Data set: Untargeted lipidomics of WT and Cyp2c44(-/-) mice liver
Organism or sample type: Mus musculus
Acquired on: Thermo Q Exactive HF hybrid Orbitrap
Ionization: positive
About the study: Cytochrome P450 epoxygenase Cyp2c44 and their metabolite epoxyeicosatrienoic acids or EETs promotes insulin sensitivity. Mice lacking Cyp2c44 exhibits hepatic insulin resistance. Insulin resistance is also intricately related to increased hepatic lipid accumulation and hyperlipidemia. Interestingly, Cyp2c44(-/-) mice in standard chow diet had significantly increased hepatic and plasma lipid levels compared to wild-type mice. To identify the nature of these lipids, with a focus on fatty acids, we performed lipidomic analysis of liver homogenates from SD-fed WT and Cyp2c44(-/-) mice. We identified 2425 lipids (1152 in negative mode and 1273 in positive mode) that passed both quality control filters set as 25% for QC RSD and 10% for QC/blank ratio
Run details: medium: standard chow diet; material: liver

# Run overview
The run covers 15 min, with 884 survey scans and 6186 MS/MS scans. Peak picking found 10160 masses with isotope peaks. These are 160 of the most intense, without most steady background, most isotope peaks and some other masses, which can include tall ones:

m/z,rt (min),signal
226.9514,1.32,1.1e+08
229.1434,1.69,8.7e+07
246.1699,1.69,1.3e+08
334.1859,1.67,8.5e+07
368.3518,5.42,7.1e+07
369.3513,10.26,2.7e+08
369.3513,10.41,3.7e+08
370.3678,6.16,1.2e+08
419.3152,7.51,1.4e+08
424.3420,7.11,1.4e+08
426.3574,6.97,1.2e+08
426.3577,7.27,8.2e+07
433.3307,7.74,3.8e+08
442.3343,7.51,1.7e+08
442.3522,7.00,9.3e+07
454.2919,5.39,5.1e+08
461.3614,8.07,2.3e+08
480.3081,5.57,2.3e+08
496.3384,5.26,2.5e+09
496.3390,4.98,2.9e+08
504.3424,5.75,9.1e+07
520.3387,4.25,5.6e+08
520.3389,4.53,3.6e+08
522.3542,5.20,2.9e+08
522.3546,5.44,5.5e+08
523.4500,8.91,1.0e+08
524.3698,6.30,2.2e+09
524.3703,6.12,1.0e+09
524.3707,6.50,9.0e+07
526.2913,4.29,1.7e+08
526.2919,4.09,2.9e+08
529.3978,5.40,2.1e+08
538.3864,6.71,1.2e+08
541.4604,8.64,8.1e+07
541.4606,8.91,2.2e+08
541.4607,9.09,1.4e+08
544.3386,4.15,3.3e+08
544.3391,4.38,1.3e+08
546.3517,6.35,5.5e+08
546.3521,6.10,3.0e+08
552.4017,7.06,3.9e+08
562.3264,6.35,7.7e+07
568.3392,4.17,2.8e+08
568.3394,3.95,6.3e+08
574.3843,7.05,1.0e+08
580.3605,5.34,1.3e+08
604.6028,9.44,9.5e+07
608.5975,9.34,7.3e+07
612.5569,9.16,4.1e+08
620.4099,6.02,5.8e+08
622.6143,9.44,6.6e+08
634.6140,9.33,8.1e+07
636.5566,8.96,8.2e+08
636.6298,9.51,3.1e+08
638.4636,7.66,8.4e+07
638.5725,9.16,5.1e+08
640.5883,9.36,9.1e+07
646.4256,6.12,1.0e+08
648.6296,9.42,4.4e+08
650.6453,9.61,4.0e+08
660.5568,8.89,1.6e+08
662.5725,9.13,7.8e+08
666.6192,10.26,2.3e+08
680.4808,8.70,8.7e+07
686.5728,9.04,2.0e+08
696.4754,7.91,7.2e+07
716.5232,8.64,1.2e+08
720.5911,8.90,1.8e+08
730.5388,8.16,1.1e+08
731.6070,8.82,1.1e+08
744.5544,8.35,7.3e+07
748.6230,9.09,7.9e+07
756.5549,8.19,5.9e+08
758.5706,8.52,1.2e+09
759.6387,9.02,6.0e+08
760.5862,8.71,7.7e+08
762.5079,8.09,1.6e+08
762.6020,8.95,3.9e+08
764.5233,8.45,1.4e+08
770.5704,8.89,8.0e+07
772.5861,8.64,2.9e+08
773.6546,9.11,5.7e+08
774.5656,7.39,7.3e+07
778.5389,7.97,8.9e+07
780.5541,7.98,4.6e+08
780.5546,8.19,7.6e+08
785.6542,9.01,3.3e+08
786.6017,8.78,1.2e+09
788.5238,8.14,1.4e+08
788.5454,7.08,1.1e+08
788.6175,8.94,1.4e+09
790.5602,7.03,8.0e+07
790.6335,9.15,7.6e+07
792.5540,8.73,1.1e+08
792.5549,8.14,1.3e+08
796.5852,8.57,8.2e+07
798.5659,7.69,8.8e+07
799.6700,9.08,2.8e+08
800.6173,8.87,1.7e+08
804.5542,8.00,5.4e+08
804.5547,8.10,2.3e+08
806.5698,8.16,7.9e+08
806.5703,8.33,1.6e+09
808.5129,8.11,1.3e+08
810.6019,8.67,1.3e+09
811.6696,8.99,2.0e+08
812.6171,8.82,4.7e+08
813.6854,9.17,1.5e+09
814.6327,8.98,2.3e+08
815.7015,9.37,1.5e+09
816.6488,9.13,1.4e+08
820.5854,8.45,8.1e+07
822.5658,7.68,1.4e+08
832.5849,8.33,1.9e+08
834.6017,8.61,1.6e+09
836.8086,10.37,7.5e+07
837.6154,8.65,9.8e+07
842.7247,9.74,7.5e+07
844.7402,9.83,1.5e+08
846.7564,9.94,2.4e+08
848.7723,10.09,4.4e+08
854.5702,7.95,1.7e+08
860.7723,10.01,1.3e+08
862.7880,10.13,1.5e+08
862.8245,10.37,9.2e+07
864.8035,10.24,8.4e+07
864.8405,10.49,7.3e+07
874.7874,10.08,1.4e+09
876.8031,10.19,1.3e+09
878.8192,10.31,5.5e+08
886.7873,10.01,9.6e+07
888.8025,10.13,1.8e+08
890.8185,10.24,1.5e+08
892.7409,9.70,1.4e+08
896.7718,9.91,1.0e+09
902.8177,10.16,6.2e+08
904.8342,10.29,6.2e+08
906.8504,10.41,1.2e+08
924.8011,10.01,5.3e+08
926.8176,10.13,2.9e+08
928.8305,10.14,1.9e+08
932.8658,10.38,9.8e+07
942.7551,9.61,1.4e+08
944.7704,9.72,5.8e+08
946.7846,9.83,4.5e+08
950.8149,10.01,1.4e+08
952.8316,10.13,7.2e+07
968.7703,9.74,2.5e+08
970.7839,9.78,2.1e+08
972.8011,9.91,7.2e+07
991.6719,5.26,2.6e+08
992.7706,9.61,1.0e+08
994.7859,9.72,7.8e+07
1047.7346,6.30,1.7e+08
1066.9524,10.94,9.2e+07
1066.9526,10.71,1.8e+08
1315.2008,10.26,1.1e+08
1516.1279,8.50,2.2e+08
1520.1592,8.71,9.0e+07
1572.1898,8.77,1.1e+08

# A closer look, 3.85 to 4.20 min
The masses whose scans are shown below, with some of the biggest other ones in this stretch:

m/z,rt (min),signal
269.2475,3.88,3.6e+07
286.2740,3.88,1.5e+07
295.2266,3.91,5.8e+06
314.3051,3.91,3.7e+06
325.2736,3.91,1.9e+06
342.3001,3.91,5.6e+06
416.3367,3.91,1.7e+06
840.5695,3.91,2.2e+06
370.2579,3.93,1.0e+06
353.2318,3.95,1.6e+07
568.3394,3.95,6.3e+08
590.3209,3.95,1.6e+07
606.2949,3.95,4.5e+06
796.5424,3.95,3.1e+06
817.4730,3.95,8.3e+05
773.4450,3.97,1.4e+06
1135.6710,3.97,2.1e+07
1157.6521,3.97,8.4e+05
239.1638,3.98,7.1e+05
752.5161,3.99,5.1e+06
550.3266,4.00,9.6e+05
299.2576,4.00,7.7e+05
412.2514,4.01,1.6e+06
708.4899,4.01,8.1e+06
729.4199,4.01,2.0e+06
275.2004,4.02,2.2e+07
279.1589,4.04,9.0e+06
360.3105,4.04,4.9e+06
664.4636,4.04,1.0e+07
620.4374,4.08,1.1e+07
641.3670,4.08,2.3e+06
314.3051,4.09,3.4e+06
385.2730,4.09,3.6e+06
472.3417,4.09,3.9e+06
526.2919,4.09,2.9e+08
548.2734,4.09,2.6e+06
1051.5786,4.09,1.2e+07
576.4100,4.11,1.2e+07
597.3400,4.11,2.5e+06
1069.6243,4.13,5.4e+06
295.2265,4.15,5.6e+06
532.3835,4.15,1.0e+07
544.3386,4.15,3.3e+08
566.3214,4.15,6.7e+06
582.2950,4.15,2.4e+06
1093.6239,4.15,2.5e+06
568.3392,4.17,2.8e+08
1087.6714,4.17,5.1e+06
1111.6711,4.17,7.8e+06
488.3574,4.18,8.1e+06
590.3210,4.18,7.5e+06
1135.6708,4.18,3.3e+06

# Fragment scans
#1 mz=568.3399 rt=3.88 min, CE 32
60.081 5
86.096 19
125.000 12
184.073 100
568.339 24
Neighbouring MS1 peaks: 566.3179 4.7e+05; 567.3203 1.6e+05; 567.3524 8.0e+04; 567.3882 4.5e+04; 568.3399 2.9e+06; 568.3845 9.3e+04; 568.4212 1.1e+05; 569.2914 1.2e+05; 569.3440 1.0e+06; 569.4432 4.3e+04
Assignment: Lipid: LPC 22:6 (C30H50NO7P, [M+H]+). Double-bond position and branching are not determined.
Annotated peaks: 60.081 = C3H10N+; 86.096 = C5H12N+; 125.000 = C2H6O4P+; 184.073 = C5H15NO4P+; 568.339 = precursor

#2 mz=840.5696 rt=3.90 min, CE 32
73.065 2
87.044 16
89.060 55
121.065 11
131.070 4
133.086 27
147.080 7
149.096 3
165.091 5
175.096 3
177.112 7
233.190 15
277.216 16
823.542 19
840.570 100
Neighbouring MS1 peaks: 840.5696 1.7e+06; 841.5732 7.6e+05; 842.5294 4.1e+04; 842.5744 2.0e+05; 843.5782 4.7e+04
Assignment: Ion C42H82NO15+, likely [M+NH4]+ of C42H78O15; structure open. (p = 0.73).
Annotated peaks: 73.065 = C4H9O+; 87.044 = C4H7O2+; 89.060 = C4H9O2+; 121.065 = C8H9O+; 131.070 = C6H11O3+; 133.086 = C6H13O3+; 147.080 = C10H11O+; 149.096 = C10H13O+; 165.091 = C10H13O2+; 175.096 = C8H15O4+; 177.112 = C8H17O4+; 233.190 = C16H25O+; 277.216 = C18H29O2+; 823.542 = C42H79O15+ (loss of NH3); 840.570 = precursor

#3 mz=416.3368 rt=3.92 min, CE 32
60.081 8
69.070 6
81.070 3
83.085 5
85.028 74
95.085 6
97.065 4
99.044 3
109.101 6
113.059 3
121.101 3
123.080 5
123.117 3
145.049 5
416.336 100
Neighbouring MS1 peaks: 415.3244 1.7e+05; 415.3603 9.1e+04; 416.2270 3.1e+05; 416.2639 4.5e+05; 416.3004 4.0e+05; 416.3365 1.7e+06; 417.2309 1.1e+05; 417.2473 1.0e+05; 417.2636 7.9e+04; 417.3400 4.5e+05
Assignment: acylcarnitine; CAR 16:0;O; C23H45NO5; [M+H]+. The places of the oxygens and of any double bond are not determined.
Annotated peaks: 60.081 = C3H10N+; 69.070 = C5H9+; 81.070 = C6H9+; 83.085 = C6H11+; 85.028 = C4H5O2+; 95.085 = C7H11+; 97.065 = C6H9O+; 99.044 = C5H7O2+; 109.101 = C8H13+; 113.059 = C6H9O2+; 145.049 = C6H9O4+; 416.336 = precursor

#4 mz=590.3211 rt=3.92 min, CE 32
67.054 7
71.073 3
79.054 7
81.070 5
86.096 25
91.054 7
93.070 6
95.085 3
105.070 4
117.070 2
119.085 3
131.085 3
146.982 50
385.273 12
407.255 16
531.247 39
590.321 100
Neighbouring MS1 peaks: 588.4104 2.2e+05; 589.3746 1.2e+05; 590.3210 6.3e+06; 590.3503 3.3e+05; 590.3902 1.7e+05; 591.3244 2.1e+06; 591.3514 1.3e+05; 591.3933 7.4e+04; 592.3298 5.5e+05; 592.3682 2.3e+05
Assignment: Comes out with scan 1, and the two masses fit one molecule, C30H50NO7P, as [M+H]+ there and [M+Na]+ here. Tentatively the lipid LPC 22:6 (C30H50NO7P, [M+Na]+). (p = 0.60).
Annotated peaks: 67.054 = C5H7+; 79.054 = C6H7+; 81.070 = C6H9+; 86.096 = C5H12N+; 91.054 = C7H7+; 93.070 = C7H9+; 95.085 = C7H11+; 105.070 = C8H9+; 117.070 = C9H9+; 119.085 = C9H11+; 131.085 = C10H11+; 146.982 = C2H5NaO4P+; 531.247 = C27H41NaO7P+ (loss of C3H9N); 590.321 = precursor

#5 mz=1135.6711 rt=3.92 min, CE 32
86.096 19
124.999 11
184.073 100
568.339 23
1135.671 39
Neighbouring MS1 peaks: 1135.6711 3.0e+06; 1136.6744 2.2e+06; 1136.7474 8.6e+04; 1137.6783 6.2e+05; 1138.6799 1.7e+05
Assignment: Comes out with scan 1, and together they fit one molecule, C30H50NO7P, as [M+H]+ there and [2M+H]+ here. So this ion is probably C60H101N2O14P2+.
Annotated peaks: 86.096 = C5H12N+; 124.999 = C2H6O4P+; 184.073 = C5H15NO4P+; 1135.671 = precursor

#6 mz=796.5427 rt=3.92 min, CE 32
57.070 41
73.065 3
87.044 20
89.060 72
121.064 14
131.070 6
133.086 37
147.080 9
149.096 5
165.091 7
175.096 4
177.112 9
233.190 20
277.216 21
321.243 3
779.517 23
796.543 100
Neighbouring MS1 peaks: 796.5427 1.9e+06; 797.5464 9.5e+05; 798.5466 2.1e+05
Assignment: Ion C40H78NO14+, likely [M+NH4]+ of C40H74O14; structure open. (p = 0.97). Class: Benzene and substituted derivatives.
Candidates for C40H74O14 [M+NH4]+, with the chance of each: Triton X-100.13, CC(C)(C)CC(C)(C)c1ccc(OCCOCCOCCOCCOCCOCCOCCOCCOCCOCCOCCOCCOCCO)cc1 48%; CCCCCCCCc1ccc(OCCOCCOCCOCCOCCOCCOCCOCCOCCOCCOCCOCCOCCO)cc1 15%; something else 37%
Annotated peaks: 57.070 = C4H9+; 73.065 = C4H9O+; 87.044 = C4H7O2+; 89.060 = C4H9O2+; 121.064 = C8H9O+; 131.070 = C6H11O3+; 133.086 = C6H13O3+; 147.080 = C10H11O+; 149.096 = C10H13O+; 165.091 = C10H13O2+; 175.096 = C8H15O4+; 177.112 = C8H17O4+; 233.190 = C16H25O+; 277.216 = C18H29O2+; 321.243 = C20H33O3+; 779.517 = C40H75O14+ (loss of NH3); 796.543 = precursor

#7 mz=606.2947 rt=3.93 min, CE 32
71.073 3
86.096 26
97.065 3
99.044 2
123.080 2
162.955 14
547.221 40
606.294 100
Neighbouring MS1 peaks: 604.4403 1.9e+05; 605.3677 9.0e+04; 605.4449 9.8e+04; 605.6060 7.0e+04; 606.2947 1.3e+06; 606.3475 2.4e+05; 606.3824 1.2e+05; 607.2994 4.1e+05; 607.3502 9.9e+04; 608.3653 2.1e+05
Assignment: Elutes with scan 1, and together they fit one molecule, C30H50NO7P, as [M+H]+ there and [M+K]+ here. Likely the lipid LPC 22:6 (C30H50NO7P, [M+K]+). This ion alone may not settle the call. (p = 0.74).
Annotated peaks: 86.096 = C5H12N+; 97.065 = C6H9O+; 99.044 = C5H7O2+; 162.955 = C2H5KO4P+; 547.221 = C27H41KO7P+ (loss of C3H9N); 606.294 = precursor

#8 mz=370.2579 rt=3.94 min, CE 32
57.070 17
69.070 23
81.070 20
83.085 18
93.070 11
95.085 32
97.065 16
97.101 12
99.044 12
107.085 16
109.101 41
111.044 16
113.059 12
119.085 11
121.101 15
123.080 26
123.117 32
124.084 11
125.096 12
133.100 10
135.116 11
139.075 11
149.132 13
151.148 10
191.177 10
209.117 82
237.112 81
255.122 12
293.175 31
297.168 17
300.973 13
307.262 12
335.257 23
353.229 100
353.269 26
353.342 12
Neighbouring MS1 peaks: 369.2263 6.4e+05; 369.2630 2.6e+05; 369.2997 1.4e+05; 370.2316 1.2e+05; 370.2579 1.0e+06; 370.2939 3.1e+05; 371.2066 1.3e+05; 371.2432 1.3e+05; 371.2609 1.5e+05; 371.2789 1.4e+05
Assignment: Ion formula probably C20H36NO5+. This ion alone may not settle the call. (p = 0.82).
Annotated peaks: 57.070 = C4H9+; 69.070 = C5H9+; 81.070 = C6H9+; 83.085 = C6H11+; 93.070 = C7H9+; 95.085 = C7H11+; 97.065 = C6H9O+; 97.101 = C7H13+; 99.044 = C5H7O2+; 107.085 = C8H11+; 109.101 = C8H13+; 111.044 = C6H7O2+; 113.059 = C6H9O2+; 119.085 = C9H11+; 125.096 = C8H13O+; 133.100 = C10H13+; 135.116 = C10H15+; 139.075 = C8H11O2+; 149.132 = C11H17+; 151.148 = C11H19+; 209.117 = C12H17O3+ (loss of C8H19NO2); 255.122 = C13H19O5+ (loss of C7H17N); 293.175 = C17H25O4+; 297.168 = C16H25O5+ (loss of C4H11N)

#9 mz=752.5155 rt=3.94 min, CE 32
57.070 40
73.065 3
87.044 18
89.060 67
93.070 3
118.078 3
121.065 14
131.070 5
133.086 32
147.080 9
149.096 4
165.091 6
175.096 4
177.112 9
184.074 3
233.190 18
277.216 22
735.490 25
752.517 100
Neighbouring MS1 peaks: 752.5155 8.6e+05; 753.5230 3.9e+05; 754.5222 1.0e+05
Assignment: Likely CC(C)(C)CC(C)(C)c1ccc(OCCOCCOCCOCCOCCOCCOCCOCCOCCOCCOCCOCCO)cc1 (C38H70O13, [M+NH4]+). (p = 0.73). Class: Benzene and substituted derivatives.
Candidates for C38H70O13 [M+NH4]+, with the chance of each: CC(C)(C)CC(C)(C)c1ccc(OCCOCCOCCOCCOCCOCCOCCOCCOCCOCCOCCOCCO)cc1 73%; CCCCCCCCc1ccc(OCCOCCOCCOCCOCCOCCOCCOCCOCCOCCOCCOCCO)cc1 4%; something else 23%
Annotated peaks: 57.070 = C4H9+ (piece *C(C)(C)C); 73.065 = C4H9O+; 87.044 = C4H7O2+; 89.060 = C4H9O2+ (piece *CCOCCO); 93.070 = C7H9+; 121.065 = C8H9O+; 131.070 = C6H11O3+; 133.086 = C6H13O3+ (piece *CCOCCOCCO); 147.080 = C10H11O+; 149.096 = C10H13O+; 165.091 = C10H13O2+; 175.096 = C8H15O4+; 177.112 = C8H17O4+ (piece *CCOCCOCCOCCO); 233.190 = C16H25O+ (piece *CCOc1ccc(C(C)(C)CC(C)(C)C)cc1); 277.216 = C18H29O2+ (piece *CCOCCOc1ccc(C(C)(C)CC(C)(C)C)cc1); 735.490 = C38H71O13+ (loss of NH3); 752.517 = precursor

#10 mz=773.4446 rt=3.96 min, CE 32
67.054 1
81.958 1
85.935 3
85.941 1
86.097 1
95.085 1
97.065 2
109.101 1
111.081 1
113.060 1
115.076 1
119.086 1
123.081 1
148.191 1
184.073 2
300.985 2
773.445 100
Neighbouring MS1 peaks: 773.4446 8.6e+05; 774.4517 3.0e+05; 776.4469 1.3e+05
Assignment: Comes out with scan 9, and the two masses fit one molecule, C38H70O13, as [M+NH4]+ there and [M+K]+ here. From this scan alone: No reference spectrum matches. No formula scored well. Fragments with one fitting formula: 119.086 C9H11+, 115.076 C6H11O2+, 111.081 C7H11O+, 109.101 C8H13+, 95.085 C7H11+, 86.097 C5H12N+, 67.054 C5H7+.

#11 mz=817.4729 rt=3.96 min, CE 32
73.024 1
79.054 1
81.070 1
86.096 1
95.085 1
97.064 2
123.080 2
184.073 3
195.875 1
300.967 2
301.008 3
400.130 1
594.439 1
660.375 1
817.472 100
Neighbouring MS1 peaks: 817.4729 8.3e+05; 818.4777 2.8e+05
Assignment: Appears at about the same time as scan 6, and the two masses fit one molecule, C40H74O14, as [M+NH4]+ there and [M+K]+ here. From this scan alone: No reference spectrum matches. No formula scored well. Fragments with one fitting formula: 95.085 C7H11+, 86.096 C5H12N+, 81.070 C6H9+, 79.054 C6H7+.

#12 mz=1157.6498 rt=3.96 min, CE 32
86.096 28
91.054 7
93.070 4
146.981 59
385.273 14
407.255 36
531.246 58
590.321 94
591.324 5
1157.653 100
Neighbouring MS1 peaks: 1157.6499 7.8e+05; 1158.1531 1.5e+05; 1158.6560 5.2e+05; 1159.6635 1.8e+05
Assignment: Appears at about the same time as scan 1, and together they fit one molecule, C30H50NO7P, as [M+H]+ there and [2M+Na]+ here. The ion is then C60H100N2NaO14P2+.

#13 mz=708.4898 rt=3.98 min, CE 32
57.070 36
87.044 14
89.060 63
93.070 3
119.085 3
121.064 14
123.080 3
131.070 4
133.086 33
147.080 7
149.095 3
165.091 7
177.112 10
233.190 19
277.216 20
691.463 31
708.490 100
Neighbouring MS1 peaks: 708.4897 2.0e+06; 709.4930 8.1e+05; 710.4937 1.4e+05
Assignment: Likely Octoxynol-11, CC(C)(C)CC(C)(C)c1ccc(OCCOCCOCCOCCOCCOCCOCCOCCOCCOCCOCCO)cc1 (C36H66O12, [M+NH4]+). (p = 0.74). Class: Benzene and substituted derivatives.
Candidates for C36H66O12 [M+NH4]+, with the chance of each: Octoxynol-11, CC(C)(C)CC(C)(C)c1ccc(OCCOCCOCCOCCOCCOCCOCCOCCOCCOCCOCCO)cc1 74%; CCCCCCCCc1ccc(OCCOCCOCCOCCOCCOCCOCCOCCOCCOCCOCCO)cc1 3%; something else 23%
Annotated peaks: 57.070 = C4H9+ (piece *C(C)(C)C); 87.044 = C4H7O2+; 89.060 = C4H9O2+ (piece *CCOCCO); 93.070 = C7H9+; 119.085 = C9H11+; 121.064 = C8H9O+; 131.070 = C6H11O3+; 133.086 = C6H13O3+ (piece *CCOCCOCCO); 147.080 = C10H11O+; 149.095 = C10H13O+; 165.091 = C10H13O2+; 177.112 = C8H17O4+ (piece *CCOCCOCCOCCO); 233.190 = C16H25O+ (piece *CCOc1ccc(C(C)(C)CC(C)(C)C)cc1); 277.216 = C18H29O2+ (piece *CCOCCOc1ccc(C(C)(C)CC(C)(C)C)cc1); 691.463 = C36H67O12+ (loss of NH3); 708.490 = precursor

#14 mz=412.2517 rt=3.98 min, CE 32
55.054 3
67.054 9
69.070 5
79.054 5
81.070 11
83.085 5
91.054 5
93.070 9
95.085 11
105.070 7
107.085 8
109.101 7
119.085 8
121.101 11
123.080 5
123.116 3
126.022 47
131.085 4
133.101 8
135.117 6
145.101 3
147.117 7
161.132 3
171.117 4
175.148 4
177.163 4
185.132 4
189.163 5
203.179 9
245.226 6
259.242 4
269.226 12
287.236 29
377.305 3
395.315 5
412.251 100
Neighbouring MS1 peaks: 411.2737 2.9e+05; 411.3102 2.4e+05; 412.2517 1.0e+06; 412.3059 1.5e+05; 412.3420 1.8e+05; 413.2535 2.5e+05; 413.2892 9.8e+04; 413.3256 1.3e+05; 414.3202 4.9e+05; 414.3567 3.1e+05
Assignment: Lipid FA 20:4 amide of taurine (C22H37NO4S, [M+H]+), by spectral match. The chain is known only by its carbons and double bonds. (N-acyl amide).
Annotated peaks: 67.054 = C5H7+; 69.070 = C5H9+; 79.054 = C6H7+; 81.070 = C6H9+; 83.085 = C6H11+; 91.054 = C7H7+; 93.070 = C7H9+; 95.085 = C7H11+; 105.070 = C8H9+; 107.085 = C8H11+; 109.101 = C8H13+; 119.085 = C9H11+; 126.022 = C2H8NO3S+; 131.085 = C10H11+; 133.101 = C10H13+; 135.117 = C10H15+; 145.101 = C11H13+; 147.117 = C11H15+; 161.132 = C12H17+; 171.117 = C13H15+; 175.148 = C13H19+; 177.163 = C13H21+; 185.132 = C14H17+; 189.163 = C14H21+; 203.179 = C15H23+; 245.226 = C18H29+ (loss of C4H9NO4S); 259.242 = C19H31+ (loss of C3H7NO4S); 269.226 = C20H29+; 287.236 = C20H31O+ (loss of C2H7NO3S); 412.251 = precursor

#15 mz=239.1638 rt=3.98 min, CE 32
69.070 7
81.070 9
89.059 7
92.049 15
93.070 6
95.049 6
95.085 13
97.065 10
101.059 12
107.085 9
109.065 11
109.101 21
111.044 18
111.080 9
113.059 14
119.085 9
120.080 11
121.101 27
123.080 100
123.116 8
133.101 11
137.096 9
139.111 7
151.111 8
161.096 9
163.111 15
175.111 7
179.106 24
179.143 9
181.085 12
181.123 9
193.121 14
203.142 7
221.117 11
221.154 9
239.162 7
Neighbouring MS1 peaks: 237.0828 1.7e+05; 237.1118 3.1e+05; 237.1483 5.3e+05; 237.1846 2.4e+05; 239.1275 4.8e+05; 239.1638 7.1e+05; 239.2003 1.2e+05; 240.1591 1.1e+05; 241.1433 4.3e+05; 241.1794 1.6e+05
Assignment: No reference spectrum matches. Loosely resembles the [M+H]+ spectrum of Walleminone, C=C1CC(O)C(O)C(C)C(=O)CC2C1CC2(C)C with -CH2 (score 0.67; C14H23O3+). Formula candidates: C14H23O3+ 0.89. If C14H23O3+: peaks explained: 221.154 C14H21O2+, 203.142 C14H19O+, 193.121 C12H17O2+, 181.123 C11H17O2+, 181.085 C10H13O3+, 179.143 C12H19O+, 179.106 C11H15O2+, 175.111 C12H15O+, 163.111 C11H15O+, 161.096 C11H13O+, 151.111 C10H15O+, 139.111 C9H15O+, 137.096 C9H13O+, 133.101 C10H13+, 119.085 C9H11+, 113.059 C6H9O2+, 111.080 C7H11O+, 111.044 C6H7O2+, 109.101 C8H13+, 109.065 C7H9O+, 107.085 C8H11+, 101.059 C5H9O2+, 97.065 C6H9O+, 95.085 C7H11+, 95.049 C6H7O+, 93.070 C7H9+, 81.070 C6H9+, 69.070 C5H9+. Precursor loses C2H6O to 193.121.

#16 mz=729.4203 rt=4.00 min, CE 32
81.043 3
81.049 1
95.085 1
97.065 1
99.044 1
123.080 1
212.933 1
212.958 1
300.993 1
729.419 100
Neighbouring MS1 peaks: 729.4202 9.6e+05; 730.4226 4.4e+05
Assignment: Elutes with scan 13, and together they fit one molecule, C36H66O12, as [M+NH4]+ there and [M+K]+ here. The ion is then C36H66KO12+.
Annotated peaks: 95.085 = C7H11+; 97.065 = C6H9O+; 99.044 = C5H7O2+; 300.993 = C9H10KO9+; 729.419 = precursor

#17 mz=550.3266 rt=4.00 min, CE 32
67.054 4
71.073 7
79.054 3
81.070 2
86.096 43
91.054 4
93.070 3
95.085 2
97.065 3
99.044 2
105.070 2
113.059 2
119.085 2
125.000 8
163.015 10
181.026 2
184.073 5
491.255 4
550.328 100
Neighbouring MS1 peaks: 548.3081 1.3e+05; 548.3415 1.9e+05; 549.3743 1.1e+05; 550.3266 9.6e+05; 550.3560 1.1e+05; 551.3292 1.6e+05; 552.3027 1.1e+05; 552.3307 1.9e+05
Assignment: Ion formula probably C30H49NO6P+. (p = 0.64). Class: Glycerophospholipids.
Candidates for C30H49NO6P [M]+, with the chance of each: CCC=CCC=CCC=CCC=CCC=CCC=CCCC(=O)OCC1COP(=O)(OCC[N+](C)(C)C)O1 (in silico) 9%; something else 91%
Annotated peaks: 67.054 = C5H7+; 79.054 = C6H7+; 81.070 = C6H9+; 86.096 = C5H12N+; 91.054 = C7H7+; 93.070 = C7H9+; 95.085 = C7H11+; 97.065 = C6H9O+; 99.044 = C5H7O2+; 105.070 = C8H9+; 113.059 = C6H9O2+; 119.085 = C9H11+; 125.000 = C2H6O4P+; 163.015 = C5H8O4P+; 181.026 = C5H10O5P+; 184.073 = C5H15NO4P+; 491.255 = C27H40O6P+ (loss of C3H9N); 550.328 = precursor

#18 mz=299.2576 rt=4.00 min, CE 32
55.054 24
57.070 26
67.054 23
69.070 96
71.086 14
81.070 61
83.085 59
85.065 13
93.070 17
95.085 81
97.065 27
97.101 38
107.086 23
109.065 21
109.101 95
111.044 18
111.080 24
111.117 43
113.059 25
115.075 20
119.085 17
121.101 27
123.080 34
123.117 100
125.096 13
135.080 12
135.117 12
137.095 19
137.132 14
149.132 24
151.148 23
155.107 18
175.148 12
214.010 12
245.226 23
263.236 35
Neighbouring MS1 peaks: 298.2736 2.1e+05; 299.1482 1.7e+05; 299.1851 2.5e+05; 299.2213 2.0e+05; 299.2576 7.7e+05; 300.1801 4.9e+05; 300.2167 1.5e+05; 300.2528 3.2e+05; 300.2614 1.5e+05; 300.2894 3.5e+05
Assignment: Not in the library, but it fragments like FA 16:1 offset by +44.0262 = +C2H4O. So [M+H]+ of C18H34O3. The scaffold is a hypothesis.
Annotated peaks: 55.054 = C4H7+; 57.070 = C4H9+; 67.054 = C5H7+; 69.070 = C5H9+; 71.086 = C5H11+; 81.070 = C6H9+; 83.085 = C6H11+; 85.065 = C5H9O+; 93.070 = C7H9+; 95.085 = C7H11+; 97.065 = C6H9O+; 97.101 = C7H13+; 107.086 = C8H11+; 109.101 = C8H13+ (loss of C10H22O3); 111.080 = C7H11O+ (loss of C11H24O2); 111.117 = C8H15+ (loss of C10H20O3); 113.059 = C6H9O2+ (loss of C12H26O); 115.075 = C6H11O2+ (loss of C12H24O); 125.096 = C8H13O+ (loss of C10H22O2); 135.080 = C9H11O+; 135.117 = C10H15+; 137.095 = C9H13O+; 137.132 = C10H17+ (loss of C8H18O3); 149.132 = C11H17+; 151.148 = C11H19+ (loss of C7H16O3); 155.107 = C9H15O2+ (loss of C9H20O)

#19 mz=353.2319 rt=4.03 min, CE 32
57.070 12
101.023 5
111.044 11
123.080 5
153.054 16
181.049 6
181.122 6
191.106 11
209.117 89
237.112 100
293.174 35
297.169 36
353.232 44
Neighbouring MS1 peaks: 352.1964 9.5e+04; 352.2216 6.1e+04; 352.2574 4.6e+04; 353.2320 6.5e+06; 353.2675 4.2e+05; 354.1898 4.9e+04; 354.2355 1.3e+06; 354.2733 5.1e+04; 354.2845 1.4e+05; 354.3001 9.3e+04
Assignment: Ion C20H33O5+, likely [M+H]+ of C20H32O5; structure open. (p = 0.81).
Annotated peaks: 57.070 = C4H9+; 101.023 = C4H5O3+; 111.044 = C6H7O2+; 153.054 = C8H9O3+; 181.049 = C9H9O4+ (loss of C11H24O); 181.122 = C11H17O2+ (loss of C9H16O3); 191.106 = C12H15O2+ (loss of C8H18O3); 209.117 = C12H17O3+ (loss of C8H16O2); 237.112 = C13H17O4+ (loss of C7H16O); 293.174 = C17H25O4+ (loss of C3H8O); 297.169 = C16H25O5+ (loss of C4H8); 353.232 = precursor

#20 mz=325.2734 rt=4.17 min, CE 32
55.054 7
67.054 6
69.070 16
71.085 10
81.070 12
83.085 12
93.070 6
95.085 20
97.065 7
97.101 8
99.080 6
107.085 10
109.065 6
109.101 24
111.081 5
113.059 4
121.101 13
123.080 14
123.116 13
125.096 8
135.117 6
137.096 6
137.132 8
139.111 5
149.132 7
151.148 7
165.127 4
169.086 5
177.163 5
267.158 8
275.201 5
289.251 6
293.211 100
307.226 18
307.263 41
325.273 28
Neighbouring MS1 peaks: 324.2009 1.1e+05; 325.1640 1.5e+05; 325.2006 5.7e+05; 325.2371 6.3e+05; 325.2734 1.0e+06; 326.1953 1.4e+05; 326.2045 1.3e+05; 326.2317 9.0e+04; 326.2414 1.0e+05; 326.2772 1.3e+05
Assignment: The ion is C20H37O3+. (p = 0.98) The spectrum may be mixed.
Annotated peaks: 55.054 = C4H7+; 67.054 = C5H7+; 69.070 = C5H9+; 71.085 = C5H11+; 81.070 = C6H9+; 83.085 = C6H11+; 93.070 = C7H9+; 95.085 = C7H11+; 97.065 = C6H9O+; 97.101 = C7H13+; 99.080 = C6H11O+; 107.085 = C8H11+; 109.065 = C7H9O+; 109.101 = C8H13+; 111.081 = C7H11O+; 113.059 = C6H9O2+; 125.096 = C8H13O+; 135.117 = C10H15+ (loss of C10H22O3); 137.096 = C9H13O+ (loss of C11H24O2); 137.132 = C10H17+ (loss of C10H20O3); 139.111 = C9H15O+ (loss of C11H22O2); 149.132 = C11H17+ (loss of C9H20O3); 151.148 = C11H19+ (loss of C9H18O3); 165.127 = C11H17O+ (loss of C9H20O2); 169.086 = C9H13O3+ (loss of C11H24); 177.163 = C13H21+ (loss of C7H16O3); 289.251 = C20H33O+ (loss of 2 H2O); 307.263 = C20H35O2+ (loss of H2O); 325.273 = precursor

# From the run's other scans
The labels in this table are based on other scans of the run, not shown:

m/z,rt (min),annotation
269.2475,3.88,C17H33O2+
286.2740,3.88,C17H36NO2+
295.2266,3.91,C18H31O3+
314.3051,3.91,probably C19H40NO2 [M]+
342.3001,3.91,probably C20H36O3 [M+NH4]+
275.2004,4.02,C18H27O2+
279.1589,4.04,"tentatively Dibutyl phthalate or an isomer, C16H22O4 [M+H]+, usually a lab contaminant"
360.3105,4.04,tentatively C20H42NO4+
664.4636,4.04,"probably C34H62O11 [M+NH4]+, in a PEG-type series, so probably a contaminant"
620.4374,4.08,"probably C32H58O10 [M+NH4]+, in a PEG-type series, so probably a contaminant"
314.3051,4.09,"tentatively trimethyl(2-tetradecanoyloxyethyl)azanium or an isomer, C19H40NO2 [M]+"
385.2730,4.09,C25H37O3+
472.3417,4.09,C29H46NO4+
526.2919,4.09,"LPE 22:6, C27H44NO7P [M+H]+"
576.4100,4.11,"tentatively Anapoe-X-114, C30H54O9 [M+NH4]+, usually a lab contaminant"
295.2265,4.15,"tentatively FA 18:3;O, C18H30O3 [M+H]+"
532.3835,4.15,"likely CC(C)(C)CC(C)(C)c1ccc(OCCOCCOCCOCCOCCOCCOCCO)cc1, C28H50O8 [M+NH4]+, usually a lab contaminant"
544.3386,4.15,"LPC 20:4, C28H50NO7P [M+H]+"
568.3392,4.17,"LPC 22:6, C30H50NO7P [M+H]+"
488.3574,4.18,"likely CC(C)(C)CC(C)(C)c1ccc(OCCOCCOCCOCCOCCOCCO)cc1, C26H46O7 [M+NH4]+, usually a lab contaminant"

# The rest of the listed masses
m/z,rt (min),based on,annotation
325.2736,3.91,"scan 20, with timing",probably [M+H]+ of the molecule that gives 342.3001 (C20H36O3)
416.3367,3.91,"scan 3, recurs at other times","CAR 16:0;O, C23H45NO5 [M+H]+ (perhaps background, or a peak's tail)"
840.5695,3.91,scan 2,probably C42H78O15 [M+NH4]+
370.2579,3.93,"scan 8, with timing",probably [M+NH4]+ of the molecule that gives 353.2318 (C20H32O5)
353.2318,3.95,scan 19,probably C20H32O5 [M+H]+
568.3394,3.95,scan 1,"LPC 22:6, C30H50NO7P [M+H]+"
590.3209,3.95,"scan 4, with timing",probably [M+Na]+ of the molecule that gives 568.3394 (LPC 22:6)
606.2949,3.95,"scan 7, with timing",probably [M+K]+ of the molecule that gives 568.3394 (LPC 22:6)
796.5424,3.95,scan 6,probably C40H74O14 [M+NH4]+
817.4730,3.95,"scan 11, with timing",probably [M+K]+ of the molecule that gives 796.5424 (C40H74O14)
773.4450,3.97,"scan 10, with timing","probably [M+K]+ of the molecule that gives 752.5161 (C38H70O13), usually a lab contaminant"
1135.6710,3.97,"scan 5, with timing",probably [2M+H]+ of the molecule that gives 568.3394 (LPC 22:6)
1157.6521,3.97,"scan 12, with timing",probably [2M+Na]+ of the molecule that gives 568.3394 (LPC 22:6)
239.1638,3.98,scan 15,unknown
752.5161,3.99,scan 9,"likely CC(C)(C)CC(C)(C)c1ccc(OCCOCCOCCOCCOCCOCCOCCOCCOCCOCCOCCOCCO)cc1, C38H70O13 [M+NH4]+, usually a lab contaminant"
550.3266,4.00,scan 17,tentatively C30H49NO6P+
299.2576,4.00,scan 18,probably C18H34O3 [M+H]+
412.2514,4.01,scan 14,"putatively FA 20:4 amide of taurine, C22H37NO4S [M+H]+"
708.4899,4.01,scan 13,"likely Octoxynol-11, C36H66O12 [M+NH4]+, usually a lab contaminant"
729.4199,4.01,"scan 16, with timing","probably [M+K]+ of the molecule that gives 708.4899 (likely Octoxynol-11), usually a lab contaminant"
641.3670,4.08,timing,"probably [M+K]+ of the molecule that gives 620.4374 (C32H58O10), in a PEG-type series, so probably a contaminant"
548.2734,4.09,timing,probably [M+Na]+ of the molecule that gives 526.2919 (LPE 22:6)
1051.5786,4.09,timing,probably [2M+H]+ of the molecule that gives 526.2919 (LPE 22:6)
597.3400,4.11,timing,"probably [M+K]+ of the molecule that gives 576.4100 (tentatively Anapoe-X-114), usually a lab contaminant"
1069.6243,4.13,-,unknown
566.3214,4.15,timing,probably [M+Na]+ of the molecule that gives 544.3386 (LPC 20:4)
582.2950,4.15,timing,probably [M+K]+ of the molecule that gives 544.3386 (LPC 20:4)
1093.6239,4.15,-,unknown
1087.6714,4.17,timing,probably [2M+H]+ of the molecule that gives 544.3386 (LPC 20:4)
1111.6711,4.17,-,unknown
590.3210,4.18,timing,probably [M+Na]+ of the molecule that gives 568.3392 (LPC 22:6)
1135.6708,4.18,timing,probably [2M+H]+ of the molecule that gives 568.3392 (LPC 22:6)

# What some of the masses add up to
- At 3.91 min, 2 masses probably come from one molecule, C20H36O3: 342.3001 [M+NH4]+ and 325.2736 [M+H]+.
- At 3.95 min, 5 masses probably come from one molecule, LPC 22:6 (C30H50NO7P): 568.3394 [M+H]+, 590.3209 [M+Na]+, 606.2949 [M+K]+, 1135.6710 [2M+H]+ and 1157.6521 [2M+Na]+.
- At 3.95 min, 2 masses probably come from one molecule, C20H32O5: 353.2318 [M+H]+ and 370.2579 [M+NH4]+.
- At 3.95 min, 2 masses probably come from one molecule, C40H74O14: 796.5424 [M+NH4]+ and 817.4730 [M+K]+.
- At 3.99 min, 2 masses probably come from one molecule, likely CC(C)(C)CC(C)(C)c1ccc(OCCOCCOCCOCCOCCOCCOCCOCCOCCOCCOCCOCCO)cc1 (C38H70O13), usually a lab contaminant: 752.5161 [M+NH4]+ and 773.4450 [M+K]+.
- At 4.01 min, 2 masses probably come from one molecule, likely Octoxynol-11 (C36H66O12), usually a lab contaminant: 708.4899 [M+NH4]+ and 729.4199 [M+K]+.
- At 4.08 min, 2 masses probably come from one molecule, C32H58O10, in a PEG-type series, so probably a contaminant: 620.4374 [M+NH4]+ and 641.3670 [M+K]+.
- At 4.09 min, 3 masses probably come from one molecule, LPE 22:6 (C27H44NO7P): 526.2919 [M+H]+, 548.2734 [M+Na]+ and 1051.5786 [2M+H]+.
- At 4.11 min, 2 masses probably come from one molecule, tentatively Anapoe-X-114 (C30H54O9), usually a lab contaminant: 576.4100 [M+NH4]+ and 597.3400 [M+K]+.
- At 4.15 min, 4 masses probably come from one molecule, LPC 20:4 (C28H50NO7P): 544.3386 [M+H]+, 566.3214 [M+Na]+, 582.2950 [M+K]+ and 1087.6714 [2M+H]+.
- At 4.17 min, 3 masses probably come from one molecule, LPC 22:6 (C30H50NO7P): 568.3392 [M+H]+, 590.3210 [M+Na]+ and 1135.6708 [2M+H]+.